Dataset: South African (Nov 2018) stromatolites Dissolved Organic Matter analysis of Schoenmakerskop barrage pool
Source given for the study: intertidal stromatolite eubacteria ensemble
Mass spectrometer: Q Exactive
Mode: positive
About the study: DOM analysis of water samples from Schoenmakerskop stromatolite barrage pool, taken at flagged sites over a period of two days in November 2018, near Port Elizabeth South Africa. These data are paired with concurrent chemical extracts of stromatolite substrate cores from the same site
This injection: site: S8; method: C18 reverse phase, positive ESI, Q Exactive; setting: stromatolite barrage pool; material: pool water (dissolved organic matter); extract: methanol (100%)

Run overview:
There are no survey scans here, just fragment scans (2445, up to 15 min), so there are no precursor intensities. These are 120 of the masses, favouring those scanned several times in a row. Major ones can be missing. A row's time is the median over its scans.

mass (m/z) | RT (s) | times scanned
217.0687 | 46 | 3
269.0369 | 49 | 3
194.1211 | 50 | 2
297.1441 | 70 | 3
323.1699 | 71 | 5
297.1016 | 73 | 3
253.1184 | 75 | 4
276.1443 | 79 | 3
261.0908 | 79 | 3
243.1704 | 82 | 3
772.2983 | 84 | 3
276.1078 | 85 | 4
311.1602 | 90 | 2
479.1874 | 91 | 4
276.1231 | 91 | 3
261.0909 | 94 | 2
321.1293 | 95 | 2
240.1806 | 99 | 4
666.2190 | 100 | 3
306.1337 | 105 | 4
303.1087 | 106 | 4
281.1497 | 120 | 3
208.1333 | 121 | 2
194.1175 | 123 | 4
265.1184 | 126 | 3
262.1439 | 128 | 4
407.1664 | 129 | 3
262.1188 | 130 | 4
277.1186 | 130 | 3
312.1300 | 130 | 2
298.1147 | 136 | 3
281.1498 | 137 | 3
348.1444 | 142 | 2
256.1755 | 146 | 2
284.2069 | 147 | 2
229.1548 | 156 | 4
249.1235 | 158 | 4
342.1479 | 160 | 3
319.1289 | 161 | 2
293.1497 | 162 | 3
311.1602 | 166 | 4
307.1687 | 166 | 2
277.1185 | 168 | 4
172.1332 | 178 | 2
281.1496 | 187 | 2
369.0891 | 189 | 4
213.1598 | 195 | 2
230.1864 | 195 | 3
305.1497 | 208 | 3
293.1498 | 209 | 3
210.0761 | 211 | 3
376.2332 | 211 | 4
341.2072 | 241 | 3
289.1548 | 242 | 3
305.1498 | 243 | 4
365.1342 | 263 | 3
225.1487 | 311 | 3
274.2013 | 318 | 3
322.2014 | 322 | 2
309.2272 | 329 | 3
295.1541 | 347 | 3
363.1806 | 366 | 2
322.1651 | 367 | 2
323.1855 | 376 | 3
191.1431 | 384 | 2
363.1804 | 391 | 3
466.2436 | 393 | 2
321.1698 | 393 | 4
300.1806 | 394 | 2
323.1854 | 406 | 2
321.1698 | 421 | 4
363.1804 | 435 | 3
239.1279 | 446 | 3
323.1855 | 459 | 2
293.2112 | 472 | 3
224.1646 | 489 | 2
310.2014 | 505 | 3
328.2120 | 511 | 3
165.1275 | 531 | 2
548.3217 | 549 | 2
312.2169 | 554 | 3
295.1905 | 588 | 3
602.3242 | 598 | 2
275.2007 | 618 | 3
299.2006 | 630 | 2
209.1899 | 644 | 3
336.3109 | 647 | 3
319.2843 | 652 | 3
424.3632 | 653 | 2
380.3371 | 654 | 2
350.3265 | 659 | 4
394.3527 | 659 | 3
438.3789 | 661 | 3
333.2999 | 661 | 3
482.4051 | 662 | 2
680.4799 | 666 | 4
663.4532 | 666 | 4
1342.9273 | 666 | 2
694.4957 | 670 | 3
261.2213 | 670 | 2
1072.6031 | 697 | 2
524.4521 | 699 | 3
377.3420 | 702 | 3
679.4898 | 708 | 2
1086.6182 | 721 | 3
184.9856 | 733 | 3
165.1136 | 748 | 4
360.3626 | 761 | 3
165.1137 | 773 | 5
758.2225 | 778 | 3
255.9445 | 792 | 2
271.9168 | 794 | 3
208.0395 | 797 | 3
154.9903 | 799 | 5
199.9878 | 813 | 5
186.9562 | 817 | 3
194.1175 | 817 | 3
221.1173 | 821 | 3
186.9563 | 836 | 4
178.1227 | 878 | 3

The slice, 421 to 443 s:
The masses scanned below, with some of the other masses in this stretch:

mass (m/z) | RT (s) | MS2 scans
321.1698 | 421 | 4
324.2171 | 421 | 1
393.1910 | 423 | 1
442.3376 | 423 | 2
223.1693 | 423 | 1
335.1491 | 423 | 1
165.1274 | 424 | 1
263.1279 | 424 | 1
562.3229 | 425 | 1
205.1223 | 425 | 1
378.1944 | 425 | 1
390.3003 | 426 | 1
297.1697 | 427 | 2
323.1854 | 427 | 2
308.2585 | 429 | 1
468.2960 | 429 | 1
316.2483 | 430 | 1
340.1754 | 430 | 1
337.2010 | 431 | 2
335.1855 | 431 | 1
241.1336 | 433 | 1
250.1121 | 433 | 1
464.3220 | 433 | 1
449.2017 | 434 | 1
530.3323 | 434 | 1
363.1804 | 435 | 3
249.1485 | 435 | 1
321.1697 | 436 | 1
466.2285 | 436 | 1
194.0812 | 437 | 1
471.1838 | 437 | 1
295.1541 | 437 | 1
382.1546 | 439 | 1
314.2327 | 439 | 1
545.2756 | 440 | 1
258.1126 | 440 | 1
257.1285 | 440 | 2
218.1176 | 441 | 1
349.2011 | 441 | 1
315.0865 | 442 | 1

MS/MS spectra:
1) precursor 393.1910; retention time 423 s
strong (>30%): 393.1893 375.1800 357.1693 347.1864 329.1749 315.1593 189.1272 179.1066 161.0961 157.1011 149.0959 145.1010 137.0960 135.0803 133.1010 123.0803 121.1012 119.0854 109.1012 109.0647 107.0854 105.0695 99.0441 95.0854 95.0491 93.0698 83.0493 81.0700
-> C21H29O7+; most likely C21H28O7 as [M+H]+. No structure assigned.
Peaks:
m/z 81.0700 C6H9+
m/z 83.0493 C5H7O+
m/z 93.0698 C7H9+
m/z 95.0491 C6H7O+
m/z 95.0854 C7H11+
m/z 99.0441 C5H7O2+
m/z 105.0695 C8H9+
m/z 107.0854 C8H11+
m/z 109.0647 C7H9O+
m/z 109.1012 C8H13+
m/z 119.0854 C9H11+
m/z 123.0803 C8H11O+
m/z 135.0803 C9H11O+
m/z 137.0960 C9H13O+
m/z 145.1010 C11H13+
m/z 149.0959 C10H13O+
m/z 157.1011 C12H13+
m/z 161.0961 C11H13O+
m/z 179.1066 C11H15O2+
m/z 189.1272 C13H17O+
m/z 315.1593 C19H23O4+
m/z 329.1749 C20H25O4+
m/z 347.1864 C20H27O5+
m/z 357.1693 C21H25O5+
m/z 375.1800 C21H27O6+
m/z 393.1893 C21H29O7+ precursor

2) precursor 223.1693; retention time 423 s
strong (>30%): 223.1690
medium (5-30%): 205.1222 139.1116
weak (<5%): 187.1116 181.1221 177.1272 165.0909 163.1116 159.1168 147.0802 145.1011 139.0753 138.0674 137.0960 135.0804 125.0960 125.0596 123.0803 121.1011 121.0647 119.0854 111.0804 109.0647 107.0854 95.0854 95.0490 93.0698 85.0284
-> C14H23O2+; most likely C14H22O2 as [M+H]+. No structure assigned.
Peaks:
m/z 85.0284 C4H5O2+
m/z 93.0698 C7H9+
m/z 95.0490 C6H7O+
m/z 95.0854 C7H11+
m/z 107.0854 C8H11+
m/z 109.0647 C7H9O+
m/z 111.0804 C7H11O+
m/z 119.0854 C9H11+
m/z 121.0647 C8H9O+
m/z 123.0803 C8H11O+
m/z 125.0596 C7H9O2+
m/z 125.0960 C8H13O+
m/z 135.0804 C9H11O+
m/z 137.0960 C9H13O+
m/z 138.0674 C8H10O2+•
m/z 139.0753 C8H11O2+
m/z 139.1116 C9H15O+
m/z 145.1011 C11H13+
m/z 159.1168 C12H15+
m/z 163.1116 C11H15O+
m/z 165.0909 C10H13O2+
m/z 177.1272 C12H17O+
m/z 181.1221 C11H17O2+
m/z 223.1690 C14H23O2+ precursor

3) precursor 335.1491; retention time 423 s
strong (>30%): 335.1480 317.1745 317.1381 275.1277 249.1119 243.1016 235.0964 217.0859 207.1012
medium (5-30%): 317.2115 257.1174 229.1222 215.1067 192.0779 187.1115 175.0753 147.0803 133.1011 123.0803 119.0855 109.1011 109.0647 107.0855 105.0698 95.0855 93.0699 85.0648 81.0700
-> The ion is C18H23O6+.
Peaks:
m/z 81.0700 C6H9+
m/z 85.0648 C5H9O+
m/z 93.0699 C7H9+
m/z 95.0855 C7H11+
m/z 105.0698 C8H9+
m/z 107.0855 C8H11+
m/z 109.0647 C7H9O+
m/z 109.1011 C8H13+
m/z 119.0855 C9H11+
m/z 123.0803 C8H11O+
m/z 147.0803 C10H11O+
m/z 175.0753 C11H11O2+
m/z 187.1115 C13H15O+
m/z 192.0779 C11H12O3+•
m/z 207.1012 C12H15O3+
m/z 215.1067 C14H15O2+
m/z 217.0859 C13H13O3+
m/z 229.1222 C15H17O2+
m/z 235.0964 C13H15O4+
m/z 243.1016 C15H15O3+
m/z 249.1119 C14H17O4+
m/z 257.1174 C16H17O3+
m/z 275.1277 C16H19O4+
m/z 317.1381 C18H21O5+
m/z 335.1480 C18H23O6+ precursor

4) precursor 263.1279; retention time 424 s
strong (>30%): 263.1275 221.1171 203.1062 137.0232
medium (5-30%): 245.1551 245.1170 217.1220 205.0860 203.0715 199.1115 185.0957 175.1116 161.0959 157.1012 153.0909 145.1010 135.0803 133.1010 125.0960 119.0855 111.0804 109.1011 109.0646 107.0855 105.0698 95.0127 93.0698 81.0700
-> The ion is C15H19O4+.
Peaks:
m/z 81.0700 C6H9+
m/z 93.0698 C7H9+
m/z 95.0127 C5H3O2+
m/z 105.0698 C8H9+
m/z 107.0855 C8H11+
m/z 109.0646 C7H9O+
m/z 109.1011 C8H13+
m/z 111.0804 C7H11O+
m/z 119.0855 C9H11+
m/z 125.0960 C8H13O+
m/z 135.0803 C9H11O+
m/z 137.0232 C7H5O3+
m/z 145.1010 C11H13+
m/z 153.0909 C9H13O2+
m/z 157.1012 C12H13+
m/z 161.0959 C11H13O+
m/z 175.1116 C12H15O+
m/z 185.0957 C13H13O+
m/z 199.1115 C14H15O+
m/z 203.1062 C13H15O2+
m/z 205.0860 C12H13O3+
m/z 217.1220 C14H17O2+
m/z 221.1171 C13H17O3+
m/z 245.1170 C15H17O3+
m/z 263.1275 C15H19O4+ precursor

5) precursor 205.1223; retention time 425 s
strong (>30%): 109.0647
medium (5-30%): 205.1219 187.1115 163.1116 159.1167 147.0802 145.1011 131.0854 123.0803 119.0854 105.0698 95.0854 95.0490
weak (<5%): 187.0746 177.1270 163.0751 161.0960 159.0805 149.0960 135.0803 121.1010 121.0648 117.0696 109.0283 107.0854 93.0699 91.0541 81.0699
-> The ion is C13H17O2+.
Peaks:
m/z 95.0490 C6H7O+
m/z 95.0854 C7H11+
m/z 105.0698 C8H9+
m/z 107.0854 C8H11+
m/z 109.0283 C6H5O2+
m/z 109.0647 C7H9O+
m/z 119.0854 C9H11+
m/z 123.0803 C8H11O+
m/z 131.0854 C10H11+
m/z 145.1011 C11H13+
m/z 147.0802 C10H11O+
m/z 159.1167 C12H15+
m/z 163.1116 C11H15O+
m/z 187.1115 C13H15O+
m/z 205.1219 C13H17O2+ precursor

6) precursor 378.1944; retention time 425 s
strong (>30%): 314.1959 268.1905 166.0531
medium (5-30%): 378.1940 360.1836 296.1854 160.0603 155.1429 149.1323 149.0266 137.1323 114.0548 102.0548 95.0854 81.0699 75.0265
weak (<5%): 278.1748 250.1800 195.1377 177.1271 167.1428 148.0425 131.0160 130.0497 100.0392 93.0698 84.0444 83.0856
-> C17H32NO6S+; most likely C17H31NO6S as [M+H]+. No structure assigned. Class: Carboxylic acids and derivatives.
Peaks:
m/z 75.0265 C3H7S+
m/z 81.0699 C6H9+
m/z 95.0854 C7H11+
m/z 102.0548 C4H8NO2+
m/z 114.0548 C5H8NO2+
m/z 137.1323 C10H17+
m/z 149.0266 C5H9O3S+
m/z 149.1323 C11H17+
m/z 155.1429 C10H19O+
m/z 160.0603 C6H10NO4+
m/z 166.0531 C5H12NO3S+
m/z 268.1905 C15H26NO3+
m/z 278.1748 C16H24NO3+
m/z 296.1854 C16H26NO4+
m/z 314.1959 C16H28NO5+
m/z 360.1836 C17H30NO5S+
m/z 378.1940 C17H32NO6S+ precursor

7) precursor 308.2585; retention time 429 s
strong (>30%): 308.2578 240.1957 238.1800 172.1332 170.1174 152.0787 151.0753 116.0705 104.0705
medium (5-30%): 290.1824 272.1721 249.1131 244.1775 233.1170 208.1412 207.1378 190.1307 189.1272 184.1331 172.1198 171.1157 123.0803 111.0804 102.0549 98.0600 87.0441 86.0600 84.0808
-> The ion is C19H34NO2+.
Peaks:
m/z 84.0808 C5H10N+
m/z 86.0600 C4H8NO+
m/z 87.0441 C4H7O2+
m/z 98.0600 C5H8NO+
m/z 102.0549 C4H8NO2+
m/z 104.0705 C4H10NO2+
m/z 111.0804 C7H11O+
m/z 116.0705 C5H10NO2+
m/z 123.0803 C8H11O+
m/z 151.0753 C9H11O2+
m/z 170.1174 C9H16NO2+
m/z 172.1332 C9H18NO2+
m/z 184.1331 C10H18NO2+
m/z 207.1378 C13H19O2+
m/z 238.1800 C14H24NO2+
m/z 240.1957 C14H26NO2+
m/z 308.2578 C19H34NO2+ precursor

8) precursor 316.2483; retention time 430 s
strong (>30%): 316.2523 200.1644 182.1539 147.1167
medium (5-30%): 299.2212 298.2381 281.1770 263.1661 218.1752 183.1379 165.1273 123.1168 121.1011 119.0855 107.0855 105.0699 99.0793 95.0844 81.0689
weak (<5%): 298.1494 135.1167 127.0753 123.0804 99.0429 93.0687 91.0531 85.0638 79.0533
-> The ion is C17H34NO4+.
Peaks:
m/z 81.0689 C6H9+
m/z 85.0638 C5H9O+
m/z 105.0699 C8H9+
m/z 107.0855 C8H11+
m/z 119.0855 C9H11+
m/z 123.0804 C8H11O+
m/z 123.1168 C9H15+
m/z 127.0753 C7H11O2+
m/z 147.1167 C11H15+
m/z 165.1273 C11H17O+
m/z 182.1539 C11H20NO+
m/z 183.1379 C11H19O2+
m/z 200.1644 C11H22NO2+
m/z 218.1752 C11H24NO3+
m/z 298.2381 C17H32NO3+
m/z 299.2212 C17H31O4+

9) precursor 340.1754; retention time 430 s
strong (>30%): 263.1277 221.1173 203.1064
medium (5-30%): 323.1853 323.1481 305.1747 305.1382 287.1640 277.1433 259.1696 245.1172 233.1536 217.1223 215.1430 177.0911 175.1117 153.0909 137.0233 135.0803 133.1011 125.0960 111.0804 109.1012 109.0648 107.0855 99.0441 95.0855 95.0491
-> C17H26NO6+; most likely C17H22O6 as [M+NH4]+. No structure assigned.
Peaks:
m/z 95.0491 C6H7O+
m/z 95.0855 C7H11+
m/z 99.0441 C5H7O2+
m/z 107.0855 C8H11+
m/z 109.0648 C7H9O+
m/z 109.1012 C8H13+
m/z 111.0804 C7H11O+
m/z 125.0960 C8H13O+
m/z 135.0803 C9H11O+
m/z 137.0233 C7H5O3+
m/z 153.0909 C9H13O2+
m/z 175.1117 C12H15O+
m/z 177.0911 C11H13O2+
m/z 203.1064 C13H15O2+
m/z 215.1430 C15H19O+
m/z 217.1223 C14H17O2+
m/z 221.1173 C13H17O3+
m/z 233.1536 C15H21O2+
m/z 245.1172 C15H17O3+
m/z 263.1277 C15H19O4+
m/z 277.1433 C16H21O4+
m/z 305.1382 C17H21O5+
m/z 323.1481 C17H23O6+

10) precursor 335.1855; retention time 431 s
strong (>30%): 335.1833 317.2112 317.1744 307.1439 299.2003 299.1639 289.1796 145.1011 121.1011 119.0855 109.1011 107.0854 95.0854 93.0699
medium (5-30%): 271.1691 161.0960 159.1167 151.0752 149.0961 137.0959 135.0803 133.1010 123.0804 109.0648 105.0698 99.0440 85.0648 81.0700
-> The ion is C19H27O5+.
Peaks:
m/z 81.0700 C6H9+
m/z 85.0648 C5H9O+
m/z 93.0699 C7H9+
m/z 95.0854 C7H11+
m/z 99.0440 C5H7O2+
m/z 105.0698 C8H9+
m/z 107.0854 C8H11+
m/z 109.0648 C7H9O+
m/z 109.1011 C8H13+
m/z 119.0855 C9H11+
m/z 123.0804 C8H11O+
m/z 135.0803 C9H11O+
m/z 137.0959 C9H13O+
m/z 145.1011 C11H13+
m/z 149.0961 C10H13O+
m/z 151.0752 C9H11O2+
m/z 159.1167 C12H15+
m/z 161.0960 C11H13O+
m/z 271.1691 C18H23O2+
m/z 289.1796 C18H25O3+
m/z 299.1639 C19H23O3+
m/z 317.1744 C19H25O4+
m/z 335.1833 C19H27O5+ precursor

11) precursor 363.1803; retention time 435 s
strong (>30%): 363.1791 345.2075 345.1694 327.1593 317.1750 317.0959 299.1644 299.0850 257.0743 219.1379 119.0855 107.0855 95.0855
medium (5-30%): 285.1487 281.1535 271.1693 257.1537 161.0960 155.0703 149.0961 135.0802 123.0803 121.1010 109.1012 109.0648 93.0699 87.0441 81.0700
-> The ion is C20H27O6+.
Peaks:
m/z 81.0700 C6H9+
m/z 87.0441 C4H7O2+
m/z 93.0699 C7H9+
m/z 95.0855 C7H11+
m/z 107.0855 C8H11+
m/z 109.0648 C7H9O+
m/z 109.1012 C8H13+
m/z 119.0855 C9H11+
m/z 123.0803 C8H11O+
m/z 135.0802 C9H11O+
m/z 149.0961 C10H13O+
m/z 155.0703 C8H11O3+
m/z 161.0960 C11H13O+
m/z 219.1379 C14H19O2+
m/z 257.1537 C17H21O2+
m/z 271.1693 C18H23O2+
m/z 281.1535 C19H21O2+
m/z 285.1487 C18H21O3+
m/z 299.1644 C19H23O3+
m/z 317.1750 C19H25O4+
m/z 327.1593 C20H23O4+
m/z 345.1694 C20H25O5+
m/z 363.1791 C20H27O6+ precursor

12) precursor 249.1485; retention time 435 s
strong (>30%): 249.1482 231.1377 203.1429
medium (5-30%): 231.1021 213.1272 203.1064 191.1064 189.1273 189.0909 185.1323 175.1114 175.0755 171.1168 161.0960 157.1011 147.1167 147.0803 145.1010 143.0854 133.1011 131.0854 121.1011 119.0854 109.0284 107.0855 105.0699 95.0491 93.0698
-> The ion is C15H21O3+. Class: Prenol lipids.
Peaks:
m/z 93.0698 C7H9+
m/z 95.0491 C6H7O+
m/z 105.0699 C8H9+
m/z 107.0855 C8H11+
m/z 109.0284 C6H5O2+
m/z 119.0854 C9H11+
m/z 131.0854 C10H11+
m/z 143.0854 C11H11+
m/z 145.1010 C11H13+
m/z 147.0803 C10H11O+
m/z 147.1167 C11H15+
m/z 157.1011 C12H13+
m/z 161.0960 C11H13O+
m/z 171.1168 C13H15+
m/z 175.0755 C11H11O2+
m/z 175.1114 C12H15O+
m/z 185.1323 C14H17+
m/z 189.0909 C12H13O2+
m/z 189.1273 C13H17O+
m/z 191.1064 C12H15O2+
m/z 203.1064 C13H15O2+
m/z 203.1429 C14H19O+
m/z 213.1272 C15H17O+
m/z 231.1377 C15H19O2+
m/z 249.1482 C15H21O3+ precursor

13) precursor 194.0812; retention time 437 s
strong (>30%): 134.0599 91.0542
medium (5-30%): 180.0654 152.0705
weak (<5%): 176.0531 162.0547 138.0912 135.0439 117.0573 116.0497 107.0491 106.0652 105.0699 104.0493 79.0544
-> Level 3: related to the [M+H]+ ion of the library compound, O=C(O)CCN1Cc2ccccc2C1=O, with -C (-12.0000 Da). Likely C10H11NO3, observed as [M+H]+. The link is tentative.
Peaks:
m/z 79.0544 C6H7+
m/z 91.0542 C7H7+
m/z 104.0493 C7H6N+
m/z 106.0652 C7H8N+
m/z 107.0491 C7H7O+
m/z 116.0497 C8H6N+
m/z 134.0599 C8H8NO+

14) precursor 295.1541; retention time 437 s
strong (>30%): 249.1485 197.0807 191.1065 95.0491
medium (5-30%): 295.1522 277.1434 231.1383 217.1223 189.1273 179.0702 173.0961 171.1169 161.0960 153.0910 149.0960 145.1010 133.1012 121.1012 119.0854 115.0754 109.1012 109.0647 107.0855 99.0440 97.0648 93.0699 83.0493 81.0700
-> C16H23O5+; most likely C16H22O5 as [M+H]+. No structure assigned.
Candidates for C16H22O5 [M+H]+, with the chance of each:
CC1CCC2C3(CC3)C(=O)OC3OC4(C)CCC1C32OO4: 0.10
C=C1C(=O)OC2OC3(C)CCC4C(C)CCC1(C)C24OO3: 0.04
CC1=C(C=O)OC2OC3(C)CCC4C(C)CCC1C24OO3: 0.04
something else: 0.82
Peaks:
m/z 81.0700 C6H9+
m/z 83.0493 C5H7O+
m/z 93.0699 C7H9+
m/z 95.0491 C6H7O+
m/z 97.0648 C6H9O+
m/z 99.0440 C5H7O2+
m/z 107.0855 C8H11+
m/z 109.0647 C7H9O+
m/z 109.1012 C8H13+
m/z 115.0754 C6H11O2+
m/z 119.0854 C9H11+
m/z 145.1010 C11H13+
m/z 149.0960 C10H13O+
m/z 153.0910 C9H13O2+
m/z 161.0960 C11H13O+
m/z 171.1169 C13H15+
m/z 173.0961 C12H13O+
m/z 179.0702 C10H11O3+
m/z 189.1273 C13H17O+
m/z 191.1065 C12H15O2+
m/z 197.0807 C10H13O4+
m/z 217.1223 C14H17O2+
m/z 231.1383 C15H19O2+
m/z 249.1485 C15H21O3+
m/z 277.1434 C16H21O4+
m/z 295.1522 C16H23O5+ precursor

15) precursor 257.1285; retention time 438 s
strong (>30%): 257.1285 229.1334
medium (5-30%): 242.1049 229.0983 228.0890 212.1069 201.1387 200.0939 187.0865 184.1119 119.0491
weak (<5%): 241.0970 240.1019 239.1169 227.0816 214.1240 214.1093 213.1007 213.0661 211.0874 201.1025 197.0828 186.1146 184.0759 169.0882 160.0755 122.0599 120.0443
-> The ion is C15H17N2O2+. May be an in-source fragment.
Peaks:
m/z 119.0491 C8H7O+
m/z 184.1119 C13H14N+
m/z 187.0865 C11H11N2O+
m/z 200.0939 C12H12N2O+•
m/z 201.1025 C12H13N2O+
m/z 201.1387 C13H17N2+
m/z 212.1069 C14H14NO+
m/z 213.0661 C12H9N2O2+
m/z 227.0816 C13H11N2O2+
m/z 228.0890 C13H12N2O2+•
m/z 229.1334 C14H17N2O+
m/z 240.1019 C15H14NO2+
m/z 241.0970 C14H13N2O2+
m/z 242.1049 C14H14N2O2+•
m/z 257.1285 C15H17N2O2+ precursor

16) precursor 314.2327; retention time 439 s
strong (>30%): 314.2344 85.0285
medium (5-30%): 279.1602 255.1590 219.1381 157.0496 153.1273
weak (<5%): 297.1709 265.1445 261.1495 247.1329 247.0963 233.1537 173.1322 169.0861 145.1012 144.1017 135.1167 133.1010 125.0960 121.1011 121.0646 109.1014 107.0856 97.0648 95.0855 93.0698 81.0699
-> acylcarnitine; CAR 10:1; C17H31NO4; [M+H]+.
Peaks:
m/z 85.0285 C4H5O2+
m/z 107.0856 C8H11+
m/z 145.1012 C11H13+
m/z 153.1273 C10H17O+
m/z 157.0496 C7H9O4+
m/z 219.1381 C14H19O2+
m/z 233.1537 C15H21O2+
m/z 255.1590 C14H23O4+
m/z 314.2344 C17H32NO4+ precursor

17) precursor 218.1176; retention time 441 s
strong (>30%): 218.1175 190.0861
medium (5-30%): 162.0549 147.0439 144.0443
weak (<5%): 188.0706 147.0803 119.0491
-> C13H16NO2+; most likely C13H15NO2 as [M+H]+. No structure assigned.
Candidates for C13H15NO2 [M+H]+, with the chance of each:
2,4-diethoxyquinoline, CCOc1cc(OCC)c2ccccc2n1: 0.22
something else: 0.78
Peaks:
m/z 144.0443 C9H6NO+
m/z 147.0439 C9H7O2+
m/z 147.0803 C10H11O+
m/z 162.0549 C9H8NO2+
m/z 190.0861 C11H12NO2+
m/z 218.1175 C13H16NO2+ precursor

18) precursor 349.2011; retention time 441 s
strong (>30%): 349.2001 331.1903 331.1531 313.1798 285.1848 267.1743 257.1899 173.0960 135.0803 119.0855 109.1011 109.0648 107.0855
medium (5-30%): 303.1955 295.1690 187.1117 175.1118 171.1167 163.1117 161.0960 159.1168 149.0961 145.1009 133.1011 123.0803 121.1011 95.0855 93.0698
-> C20H29O5+; most likely C20H28O5 as [M+H]+. No structure assigned.
Peaks:
m/z 93.0698 C7H9+
m/z 95.0855 C7H11+
m/z 107.0855 C8H11+
m/z 109.0648 C7H9O+
m/z 109.1011 C8H13+
m/z 119.0855 C9H11+
m/z 123.0803 C8H11O+
m/z 135.0803 C9H11O+
m/z 145.1009 C11H13+
m/z 149.0961 C10H13O+
m/z 159.1168 C12H15+
m/z 161.0960 C11H13O+
m/z 163.1117 C11H15O+
m/z 171.1167 C13H15+
m/z 173.0960 C12H13O+
m/z 175.1118 C12H15O+
m/z 187.1117 C13H15O+
m/z 257.1899 C18H25O+
m/z 267.1743 C19H23O+
m/z 285.1848 C19H25O2+
m/z 295.1690 C20H23O2+
m/z 303.1955 C19H27O3+
m/z 313.1798 C20H25O3+
m/z 331.1903 C20H27O4+
m/z 349.2001 C20H29O5+ precursor

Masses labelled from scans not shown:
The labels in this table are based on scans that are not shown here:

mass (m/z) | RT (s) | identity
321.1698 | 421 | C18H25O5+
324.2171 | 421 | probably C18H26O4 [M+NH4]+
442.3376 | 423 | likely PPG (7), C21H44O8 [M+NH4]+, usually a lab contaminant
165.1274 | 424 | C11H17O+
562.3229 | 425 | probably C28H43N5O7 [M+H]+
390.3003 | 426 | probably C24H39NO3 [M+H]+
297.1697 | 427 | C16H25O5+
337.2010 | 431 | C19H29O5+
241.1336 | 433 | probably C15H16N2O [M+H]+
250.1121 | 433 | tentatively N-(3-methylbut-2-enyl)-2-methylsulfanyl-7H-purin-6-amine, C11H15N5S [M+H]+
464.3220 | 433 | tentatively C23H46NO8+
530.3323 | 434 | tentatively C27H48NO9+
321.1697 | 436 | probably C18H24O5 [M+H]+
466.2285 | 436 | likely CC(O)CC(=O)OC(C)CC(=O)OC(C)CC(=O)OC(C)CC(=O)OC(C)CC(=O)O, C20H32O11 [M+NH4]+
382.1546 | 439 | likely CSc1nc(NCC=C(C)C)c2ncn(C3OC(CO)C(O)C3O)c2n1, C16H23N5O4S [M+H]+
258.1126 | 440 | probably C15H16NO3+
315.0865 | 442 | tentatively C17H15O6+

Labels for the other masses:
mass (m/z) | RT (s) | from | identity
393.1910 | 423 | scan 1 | probably C21H28O7 [M+H]+
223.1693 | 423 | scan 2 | probably C14H22O2 [M+H]+
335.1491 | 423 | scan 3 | C18H23O6+
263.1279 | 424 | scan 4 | C15H19O4+
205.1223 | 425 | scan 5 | C13H17O2+
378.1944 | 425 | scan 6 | probably C17H31NO6S [M+H]+
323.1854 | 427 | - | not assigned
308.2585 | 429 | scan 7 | C19H34NO2+
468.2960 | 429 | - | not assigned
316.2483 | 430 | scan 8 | C17H34NO4+
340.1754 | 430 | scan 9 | probably C17H22O6 [M+NH4]+
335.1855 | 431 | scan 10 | C19H27O5+
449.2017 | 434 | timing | probably [M+H]+ of the molecule that gives 466.2285 (C20H32O11)
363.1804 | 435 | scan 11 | C20H27O6+
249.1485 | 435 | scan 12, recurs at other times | C15H21O3+ (perhaps background, or a peak's tail)
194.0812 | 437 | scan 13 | probably C10H11NO3 [M+H]+
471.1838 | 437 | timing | probably [M+Na]+ of the molecule that gives 466.2285 (C20H32O11)
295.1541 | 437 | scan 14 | probably C16H22O5 [M+H]+
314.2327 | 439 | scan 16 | CAR 10:1, C17H31NO4 [M+H]+
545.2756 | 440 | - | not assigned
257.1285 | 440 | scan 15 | C15H17N2O2+
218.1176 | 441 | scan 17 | probably C13H15NO2 [M+H]+
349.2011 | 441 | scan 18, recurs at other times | probably C20H28O5 [M+H]+ (perhaps background, or a peak's tail)

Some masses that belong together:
- At 436 s, 3 masses probably come from one molecule, likely CC(O)CC(=O)OC(C)CC(=O)OC(C)CC(=O)OC(C)CC(=O)OC(C)CC(=O)O (C20H32O11): 466.2285 [M+NH4]+, 449.2017 [M+H]+ and 471.1838 [M+Na]+.